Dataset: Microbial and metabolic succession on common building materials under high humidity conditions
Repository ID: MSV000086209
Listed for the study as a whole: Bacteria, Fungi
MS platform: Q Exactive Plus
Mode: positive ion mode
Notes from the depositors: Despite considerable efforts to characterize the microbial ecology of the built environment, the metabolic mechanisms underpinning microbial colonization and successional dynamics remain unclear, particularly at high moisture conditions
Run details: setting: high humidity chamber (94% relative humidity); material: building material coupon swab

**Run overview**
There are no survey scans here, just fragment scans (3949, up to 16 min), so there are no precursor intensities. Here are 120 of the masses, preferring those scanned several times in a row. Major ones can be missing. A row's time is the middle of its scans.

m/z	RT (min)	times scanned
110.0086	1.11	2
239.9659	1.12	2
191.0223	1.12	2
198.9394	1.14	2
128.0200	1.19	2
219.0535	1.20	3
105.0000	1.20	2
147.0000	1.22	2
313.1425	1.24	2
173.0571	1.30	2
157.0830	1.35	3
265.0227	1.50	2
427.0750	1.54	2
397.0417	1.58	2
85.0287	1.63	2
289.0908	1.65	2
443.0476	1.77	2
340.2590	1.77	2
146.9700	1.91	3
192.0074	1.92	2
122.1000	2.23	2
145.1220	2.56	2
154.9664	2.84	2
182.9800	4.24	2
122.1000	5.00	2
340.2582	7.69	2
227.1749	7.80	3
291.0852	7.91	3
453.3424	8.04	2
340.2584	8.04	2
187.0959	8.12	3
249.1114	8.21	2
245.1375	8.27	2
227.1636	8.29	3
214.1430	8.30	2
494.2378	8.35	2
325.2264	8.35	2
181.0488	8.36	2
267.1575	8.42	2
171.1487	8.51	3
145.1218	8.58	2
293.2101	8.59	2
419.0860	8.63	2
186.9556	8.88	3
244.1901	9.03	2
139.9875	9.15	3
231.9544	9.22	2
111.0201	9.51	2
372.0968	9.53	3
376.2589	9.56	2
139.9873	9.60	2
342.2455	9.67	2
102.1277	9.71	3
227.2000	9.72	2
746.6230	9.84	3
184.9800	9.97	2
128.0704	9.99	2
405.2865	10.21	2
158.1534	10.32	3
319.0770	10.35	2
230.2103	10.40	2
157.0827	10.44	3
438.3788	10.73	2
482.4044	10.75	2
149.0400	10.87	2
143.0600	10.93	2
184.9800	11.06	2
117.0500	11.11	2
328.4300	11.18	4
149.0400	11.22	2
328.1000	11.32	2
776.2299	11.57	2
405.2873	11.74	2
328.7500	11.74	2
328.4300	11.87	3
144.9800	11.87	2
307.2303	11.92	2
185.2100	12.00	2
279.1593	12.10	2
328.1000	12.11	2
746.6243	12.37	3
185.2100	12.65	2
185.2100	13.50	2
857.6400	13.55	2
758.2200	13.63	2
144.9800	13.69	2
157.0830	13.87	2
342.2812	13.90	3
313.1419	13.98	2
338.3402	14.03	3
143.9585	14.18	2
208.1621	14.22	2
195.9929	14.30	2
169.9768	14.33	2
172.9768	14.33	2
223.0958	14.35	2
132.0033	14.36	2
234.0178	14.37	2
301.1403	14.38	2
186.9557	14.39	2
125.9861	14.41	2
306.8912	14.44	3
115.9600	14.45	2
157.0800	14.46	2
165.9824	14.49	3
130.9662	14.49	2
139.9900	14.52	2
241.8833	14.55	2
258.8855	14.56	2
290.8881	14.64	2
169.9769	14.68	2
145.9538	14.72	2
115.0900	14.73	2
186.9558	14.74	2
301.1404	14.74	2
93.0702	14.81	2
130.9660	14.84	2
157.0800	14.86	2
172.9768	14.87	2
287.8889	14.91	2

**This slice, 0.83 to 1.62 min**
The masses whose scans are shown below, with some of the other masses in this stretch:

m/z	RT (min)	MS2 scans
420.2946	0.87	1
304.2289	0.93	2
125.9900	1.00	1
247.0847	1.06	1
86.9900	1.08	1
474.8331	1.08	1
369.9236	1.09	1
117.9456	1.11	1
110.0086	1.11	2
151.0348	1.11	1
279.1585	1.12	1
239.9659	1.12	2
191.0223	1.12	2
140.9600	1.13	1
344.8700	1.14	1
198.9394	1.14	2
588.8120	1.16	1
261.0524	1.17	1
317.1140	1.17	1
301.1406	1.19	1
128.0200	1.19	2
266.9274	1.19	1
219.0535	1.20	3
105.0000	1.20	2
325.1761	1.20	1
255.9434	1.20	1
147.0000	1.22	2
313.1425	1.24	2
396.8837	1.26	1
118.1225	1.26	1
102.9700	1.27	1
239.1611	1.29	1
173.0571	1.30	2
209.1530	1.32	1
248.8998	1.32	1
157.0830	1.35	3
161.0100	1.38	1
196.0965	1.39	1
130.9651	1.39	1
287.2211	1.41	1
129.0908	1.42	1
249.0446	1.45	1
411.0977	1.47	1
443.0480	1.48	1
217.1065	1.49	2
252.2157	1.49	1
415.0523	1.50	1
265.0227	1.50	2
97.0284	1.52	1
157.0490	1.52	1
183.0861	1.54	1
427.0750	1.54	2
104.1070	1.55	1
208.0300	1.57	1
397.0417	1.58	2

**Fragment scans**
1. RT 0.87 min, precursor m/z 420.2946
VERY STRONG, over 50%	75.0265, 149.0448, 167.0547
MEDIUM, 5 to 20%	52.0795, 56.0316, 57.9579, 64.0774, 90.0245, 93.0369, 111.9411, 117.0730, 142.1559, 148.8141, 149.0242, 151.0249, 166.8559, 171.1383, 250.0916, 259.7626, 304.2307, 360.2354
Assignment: Tentative formulas, best first: C22H46NO2S2+, score 0.56. If right, neutral C22H45NO2S2, [M+H]+. Under C22H46NO2S2+: assigned ions: 304.2307 C16H34NO2S+, 250.0916 C10H20NO2S2+, 171.1383 C10H19O2+, 167.0547 C6H15OS2+, 151.0249 C5H11OS2+, 149.0448 C6H13S2+, 117.0730 C6H13S+, 93.0369 C3H9OS+, 75.0265 C3H7S+.

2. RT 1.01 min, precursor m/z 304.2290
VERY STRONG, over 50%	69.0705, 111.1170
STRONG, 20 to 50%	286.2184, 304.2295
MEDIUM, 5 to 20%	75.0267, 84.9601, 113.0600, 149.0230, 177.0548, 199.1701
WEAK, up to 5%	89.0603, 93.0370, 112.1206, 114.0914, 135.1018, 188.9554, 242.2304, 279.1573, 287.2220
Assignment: Neutral losses: H2O to 286.2184. Tentative formulas, best first: C16H34NO2S+, score 0.52. If right, neutral C16H33NO2S, [M+H]+. Under C16H34NO2S+: assigned ions: 286.2184 C16H32NOS+, 199.1701 C12H23O2+, 113.0600 C6H9O2+, 111.1170 C8H15+, 75.0267 C3H7S+, 69.0705 C5H9+.

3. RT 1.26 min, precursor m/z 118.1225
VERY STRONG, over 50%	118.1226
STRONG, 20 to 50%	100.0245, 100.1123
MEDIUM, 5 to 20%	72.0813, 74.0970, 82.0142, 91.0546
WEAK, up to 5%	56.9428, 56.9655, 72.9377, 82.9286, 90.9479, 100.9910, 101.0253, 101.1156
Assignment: Best structure, with high confidence: N,N-Diethylethanolamine, CCN(CC)CCO (C6H15NO, [M+H]+). (p = 0.91).
Peak formulas, by exact mass:
- 118.1226: C6H16NO+ precursor
- 100.1123: C6H14N+ loss of H2O
- 74.0970: C4H12N+ loss of C2H4O
- 72.0813: C4H10N+ loss of C2H6O
Chance of each structure for C6H15NO [M+H]+:
- N,N-Diethylethanolamine, CCN(CC)CCO: 0.91
- other: 0.09

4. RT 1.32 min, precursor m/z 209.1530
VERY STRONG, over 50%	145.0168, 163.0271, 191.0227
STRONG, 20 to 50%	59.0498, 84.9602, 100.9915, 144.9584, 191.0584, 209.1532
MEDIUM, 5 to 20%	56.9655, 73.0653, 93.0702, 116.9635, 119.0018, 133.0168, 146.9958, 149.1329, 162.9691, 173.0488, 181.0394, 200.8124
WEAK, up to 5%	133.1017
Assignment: Ion formula probably C13H21O2+. This spectrum alone may not be enough to confirm it. Some main peaks are unassigned, so the spectrum may be mixed.

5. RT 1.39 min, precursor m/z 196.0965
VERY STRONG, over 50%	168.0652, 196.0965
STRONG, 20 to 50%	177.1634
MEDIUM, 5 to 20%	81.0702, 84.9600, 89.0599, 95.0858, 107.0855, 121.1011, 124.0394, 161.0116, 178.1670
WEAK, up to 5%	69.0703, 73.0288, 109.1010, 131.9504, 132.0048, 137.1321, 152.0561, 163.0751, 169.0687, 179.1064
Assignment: C10H14NO3+; most likely C10H14NO3 as [M]+. No structure assigned. (p = 0.84).
Peak formulas, by exact mass:
- 196.0965: C10H14NO3+ precursor
- 168.0652: C8H10NO3+ loss of C2H4
- 124.0394: C6H6NO2+ loss of C4H8O
- 121.1011: C9H13+ loss of CHNO3
- 107.0855: C8H11+ loss of C2H3NO3
- 95.0858: C7H11+
- 89.0599: C4H9O2+
- 81.0702: C6H9+
Chance of each structure for C10H14NO3 [M]+:
- CCOC(=O)c1ccc[n+](CCO)c1 (in silico): 0.13
- CCOC(=O)c1cc[n+](CCO)cc1 (in silico): 0.07
- other: 0.80

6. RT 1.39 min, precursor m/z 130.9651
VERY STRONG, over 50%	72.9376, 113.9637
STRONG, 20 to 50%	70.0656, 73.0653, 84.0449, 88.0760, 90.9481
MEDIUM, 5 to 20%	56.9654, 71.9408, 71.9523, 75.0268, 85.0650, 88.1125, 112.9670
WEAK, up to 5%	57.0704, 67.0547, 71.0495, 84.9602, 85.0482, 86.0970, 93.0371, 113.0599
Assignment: Probably not a sample metabolite as such: iron adduct ion, FeC2H5NO2+. A better scan would help confirm this. (p = 0.90)

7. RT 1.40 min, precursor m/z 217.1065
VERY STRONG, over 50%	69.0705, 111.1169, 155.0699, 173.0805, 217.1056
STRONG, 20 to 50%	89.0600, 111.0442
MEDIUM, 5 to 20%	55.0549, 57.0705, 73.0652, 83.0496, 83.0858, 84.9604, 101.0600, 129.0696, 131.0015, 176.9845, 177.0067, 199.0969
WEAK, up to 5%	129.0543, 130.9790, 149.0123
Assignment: C10H17O5+; most likely C10H16O5 as [M+H]+. No structure assigned. (p = 0.87).
Peak formulas, by exact mass:
- 217.1056: C10H17O5+ precursor
- 199.0969: C10H15O4+ loss of H2O
- 173.0805: C8H13O4+ loss of C2H4O
- 155.0699: C8H11O3+ loss of C2H6O2
- 129.0543: C6H9O3+ loss of C4H8O2
- 111.1169: C8H15+
- 111.0442: C6H7O2+
- 101.0600: C5H9O2+
- 89.0600: C4H9O2+
- 83.0858: C6H11+
- 83.0496: C5H7O+
- 73.0652: C4H9O+
- 69.0705: C5H9+
- 57.0705: C4H9+
- 55.0549: C4H7+

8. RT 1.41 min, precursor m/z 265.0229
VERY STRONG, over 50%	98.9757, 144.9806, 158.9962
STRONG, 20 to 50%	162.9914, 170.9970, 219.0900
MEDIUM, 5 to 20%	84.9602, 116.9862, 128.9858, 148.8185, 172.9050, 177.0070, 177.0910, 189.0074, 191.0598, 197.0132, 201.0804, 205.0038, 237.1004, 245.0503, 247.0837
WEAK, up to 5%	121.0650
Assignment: Probably not a sample metabolite as such: calcium adduct ion, CaC7H13O8+. (p = 0.68)

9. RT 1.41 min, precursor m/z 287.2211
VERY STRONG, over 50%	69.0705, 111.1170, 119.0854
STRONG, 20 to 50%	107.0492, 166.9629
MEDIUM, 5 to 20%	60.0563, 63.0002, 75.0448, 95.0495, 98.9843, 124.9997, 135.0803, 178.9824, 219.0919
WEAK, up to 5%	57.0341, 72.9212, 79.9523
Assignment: Likely 2,2,4-Trimethyl-1,3-pentadienol diisobutyrate, CC(C)C(=O)OCC(C)(C)C(OC(=O)C(C)C)C(C)C (C16H30O4, [M+H]+). (p = 0.78).
Peak formulas, by exact mass:
- 135.0803: C9H11O+
- 119.0854: C9H11+
- 111.1170: C8H15+
- 107.0492: C7H7O+
- 95.0495: C6H7O+
- 75.0448: C3H7O2+
- 69.0705: C5H9+
- 57.0341: C3H5O+
Chance of each structure for C16H30O4 [M+H]+:
- 2,2,4-Trimethyl-1,3-pentadienol diisobutyrate, CC(C)C(=O)OCC(C)(C)C(OC(=O)C(C)C)C(C)C: 0.78
- other: 0.22

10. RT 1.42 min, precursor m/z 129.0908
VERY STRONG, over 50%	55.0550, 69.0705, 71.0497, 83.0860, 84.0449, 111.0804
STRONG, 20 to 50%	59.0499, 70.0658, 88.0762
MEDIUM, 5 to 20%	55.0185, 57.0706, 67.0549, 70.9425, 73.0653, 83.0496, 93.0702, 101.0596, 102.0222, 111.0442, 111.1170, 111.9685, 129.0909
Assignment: Neutral losses: H2O to 111.0804, C2H4 to 101.0596, CH2O2 to 83.0860, C2H4O2 to 69.0705. Fragments with one fitting formula: 88.0762 C4H10NO+, 84.0449 C4H6NO+, 83.0860 C6H11+, 83.0496 C5H7O+, 73.0653 C4H9O+, 71.0497 C4H7O+, 70.0658 C4H8N+, 69.0705 C5H9+, 67.0549 C5H7+, 59.0499 C3H7O+, 57.0706 C4H9+, 55.0550 C4H7+, 55.0185 C3H3O+. Possible markers: 84.0449 (glutamate or glutamine fragment), 70.0658 (proline immonium).

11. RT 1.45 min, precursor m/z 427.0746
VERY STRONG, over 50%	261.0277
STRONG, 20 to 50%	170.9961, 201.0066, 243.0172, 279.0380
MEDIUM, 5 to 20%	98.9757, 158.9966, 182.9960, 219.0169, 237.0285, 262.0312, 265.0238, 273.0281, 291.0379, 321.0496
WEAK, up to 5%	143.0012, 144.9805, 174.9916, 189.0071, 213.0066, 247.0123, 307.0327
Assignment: Likely metal adduct ion. (p = 0.58)

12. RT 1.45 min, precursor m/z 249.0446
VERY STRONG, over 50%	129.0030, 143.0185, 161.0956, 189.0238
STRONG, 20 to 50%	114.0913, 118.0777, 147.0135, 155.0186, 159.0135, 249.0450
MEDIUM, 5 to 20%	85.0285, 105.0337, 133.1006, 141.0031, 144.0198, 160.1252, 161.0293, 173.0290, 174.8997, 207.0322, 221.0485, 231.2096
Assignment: Neutral losses: C2H4O2 to 189.0238. Fragments with one fitting formula: 85.0285 C4H5O2+.

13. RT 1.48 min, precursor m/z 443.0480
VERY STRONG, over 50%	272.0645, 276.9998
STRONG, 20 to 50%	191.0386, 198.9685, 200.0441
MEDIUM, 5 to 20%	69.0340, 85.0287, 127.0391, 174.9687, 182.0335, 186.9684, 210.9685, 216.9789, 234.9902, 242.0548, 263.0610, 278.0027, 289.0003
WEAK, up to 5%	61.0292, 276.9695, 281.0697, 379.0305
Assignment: Fragments with one fitting formula: 85.0287 C4H5O2+, 69.0340 C4H5O+.

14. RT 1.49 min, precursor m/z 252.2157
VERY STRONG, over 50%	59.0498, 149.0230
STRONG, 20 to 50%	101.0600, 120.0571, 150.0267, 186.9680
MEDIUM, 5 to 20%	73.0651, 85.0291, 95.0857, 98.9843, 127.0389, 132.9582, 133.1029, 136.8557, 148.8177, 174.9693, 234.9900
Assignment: Unknown.

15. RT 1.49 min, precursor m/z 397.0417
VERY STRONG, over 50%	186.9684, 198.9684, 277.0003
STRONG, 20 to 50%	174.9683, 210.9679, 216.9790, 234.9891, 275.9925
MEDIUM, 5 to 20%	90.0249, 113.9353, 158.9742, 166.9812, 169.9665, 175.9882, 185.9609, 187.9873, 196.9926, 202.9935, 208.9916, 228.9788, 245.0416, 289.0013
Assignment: Likely inorganic or metal-containing ion. (p = 0.80)

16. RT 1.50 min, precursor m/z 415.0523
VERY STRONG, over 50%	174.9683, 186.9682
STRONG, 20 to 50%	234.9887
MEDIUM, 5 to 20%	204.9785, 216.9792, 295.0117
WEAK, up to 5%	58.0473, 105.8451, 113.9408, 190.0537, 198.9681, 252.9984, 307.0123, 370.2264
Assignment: Probably not a sample metabolite as such: iron adduct ion, FeC10H21N3O11+. A better scan would help confirm this. (p = 0.71)

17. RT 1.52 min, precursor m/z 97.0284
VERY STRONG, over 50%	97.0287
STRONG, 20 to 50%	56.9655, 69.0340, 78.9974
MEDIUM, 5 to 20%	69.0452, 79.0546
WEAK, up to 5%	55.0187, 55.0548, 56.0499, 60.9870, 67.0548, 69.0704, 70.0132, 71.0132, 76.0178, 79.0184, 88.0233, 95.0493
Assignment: Ion formula probably C5H5O2+.

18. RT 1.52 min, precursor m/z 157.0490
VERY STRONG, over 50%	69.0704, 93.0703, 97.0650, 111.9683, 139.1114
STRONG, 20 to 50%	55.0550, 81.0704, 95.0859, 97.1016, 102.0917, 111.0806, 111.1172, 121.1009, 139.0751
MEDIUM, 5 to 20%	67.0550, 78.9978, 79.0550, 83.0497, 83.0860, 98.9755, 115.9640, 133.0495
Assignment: The ion is C7H9O4+. A better scan would help confirm this.

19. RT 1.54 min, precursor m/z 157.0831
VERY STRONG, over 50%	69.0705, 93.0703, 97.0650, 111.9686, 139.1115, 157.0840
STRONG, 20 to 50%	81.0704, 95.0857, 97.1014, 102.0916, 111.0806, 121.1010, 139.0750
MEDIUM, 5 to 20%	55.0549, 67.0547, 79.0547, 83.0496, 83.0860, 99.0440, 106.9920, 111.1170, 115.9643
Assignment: Ion formula probably C6H14NaO3+. A better scan would help confirm this.

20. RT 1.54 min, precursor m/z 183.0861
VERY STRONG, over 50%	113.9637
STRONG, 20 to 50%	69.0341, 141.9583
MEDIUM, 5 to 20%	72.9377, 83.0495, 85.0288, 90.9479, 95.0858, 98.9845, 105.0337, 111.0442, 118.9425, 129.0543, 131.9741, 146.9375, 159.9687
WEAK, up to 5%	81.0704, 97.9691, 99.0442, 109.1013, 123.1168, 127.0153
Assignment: The ion is C6H15O6+. Some main peaks are unassigned, so the spectrum may be mixed.

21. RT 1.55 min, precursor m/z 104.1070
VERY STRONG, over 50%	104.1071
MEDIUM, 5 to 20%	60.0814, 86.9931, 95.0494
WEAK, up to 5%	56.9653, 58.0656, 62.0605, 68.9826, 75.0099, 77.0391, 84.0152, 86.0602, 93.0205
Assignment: Likely Choline, C[N+](C)(C)CCO (C5H14NO, [M]+).

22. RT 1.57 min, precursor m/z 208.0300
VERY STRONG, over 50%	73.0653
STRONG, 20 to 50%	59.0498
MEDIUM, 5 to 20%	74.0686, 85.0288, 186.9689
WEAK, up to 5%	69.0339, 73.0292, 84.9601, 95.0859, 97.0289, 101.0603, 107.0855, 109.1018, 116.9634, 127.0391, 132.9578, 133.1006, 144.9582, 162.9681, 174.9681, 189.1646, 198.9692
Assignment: Fragments with one fitting formula: 59.0498 C3H7O+.

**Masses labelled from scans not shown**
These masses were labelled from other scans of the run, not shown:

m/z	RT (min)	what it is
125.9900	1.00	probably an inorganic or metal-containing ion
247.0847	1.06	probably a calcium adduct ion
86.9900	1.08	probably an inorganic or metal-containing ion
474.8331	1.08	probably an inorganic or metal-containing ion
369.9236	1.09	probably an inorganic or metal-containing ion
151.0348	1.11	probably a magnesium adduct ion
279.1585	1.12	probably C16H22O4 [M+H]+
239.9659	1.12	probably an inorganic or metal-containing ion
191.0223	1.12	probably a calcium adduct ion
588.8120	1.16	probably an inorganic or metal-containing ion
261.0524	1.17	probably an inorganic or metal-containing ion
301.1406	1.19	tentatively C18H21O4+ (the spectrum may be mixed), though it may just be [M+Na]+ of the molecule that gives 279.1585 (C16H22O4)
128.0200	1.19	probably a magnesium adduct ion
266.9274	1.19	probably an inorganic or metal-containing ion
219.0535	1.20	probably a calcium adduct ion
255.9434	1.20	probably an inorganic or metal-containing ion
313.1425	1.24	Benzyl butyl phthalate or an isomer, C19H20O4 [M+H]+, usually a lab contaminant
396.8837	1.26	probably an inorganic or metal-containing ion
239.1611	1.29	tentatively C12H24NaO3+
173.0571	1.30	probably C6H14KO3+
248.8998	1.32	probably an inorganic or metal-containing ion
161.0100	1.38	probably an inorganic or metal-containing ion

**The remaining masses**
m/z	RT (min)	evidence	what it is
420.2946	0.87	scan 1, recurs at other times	not assigned (perhaps background, or a peak's tail)
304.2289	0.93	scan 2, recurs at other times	not assigned (perhaps background, or a peak's tail)
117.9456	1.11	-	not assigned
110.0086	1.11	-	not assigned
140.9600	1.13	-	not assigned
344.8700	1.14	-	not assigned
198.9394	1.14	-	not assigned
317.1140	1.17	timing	probably [M+K]+ of the molecule that gives 279.1585 (C16H22O4)
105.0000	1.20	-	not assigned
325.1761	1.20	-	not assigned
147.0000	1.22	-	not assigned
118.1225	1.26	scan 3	N,N-Diethylethanolamine, C6H15NO [M+H]+, usually a lab contaminant
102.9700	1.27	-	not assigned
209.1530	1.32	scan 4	tentatively C13H21O2+ (the spectrum may be mixed)
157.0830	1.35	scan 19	tentatively C6H14NaO3+
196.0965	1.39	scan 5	probably C10H14NO3 [M]+
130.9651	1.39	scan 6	probably an iron adduct ion
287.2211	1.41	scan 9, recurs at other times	likely 2,2,4-Trimethyl-1,3-pentadienol diisobutyrate, C16H30O4 [M+H]+, usually a lab contaminant (perhaps background, or a peak's tail)
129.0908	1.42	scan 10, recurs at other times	not assigned (perhaps background, or a peak's tail)
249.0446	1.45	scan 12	not assigned
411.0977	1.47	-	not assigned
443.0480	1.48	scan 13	not assigned
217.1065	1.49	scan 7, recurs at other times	probably C10H16O5 [M+H]+ (perhaps background, or a peak's tail)
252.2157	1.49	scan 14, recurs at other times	not assigned (perhaps background, or a peak's tail)
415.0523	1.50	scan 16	probably an iron adduct ion
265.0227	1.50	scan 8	probably a calcium adduct ion
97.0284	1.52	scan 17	tentatively C5H5O2+
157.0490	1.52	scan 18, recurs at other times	probably C7H9O4+ (perhaps background, or a peak's tail)
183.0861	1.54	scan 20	probably C6H15O6+ (the spectrum may be mixed)
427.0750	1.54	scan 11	probably a metal adduct ion
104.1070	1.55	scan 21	likely Choline, C5H14NO [M]+
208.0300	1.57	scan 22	not assigned
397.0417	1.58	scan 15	probably an inorganic or metal-containing ion

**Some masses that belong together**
- At 1.12 min, 2 masses probably come from one molecule, C16H22O4: 279.1585 [M+H]+ and 317.1140 [M+K]+.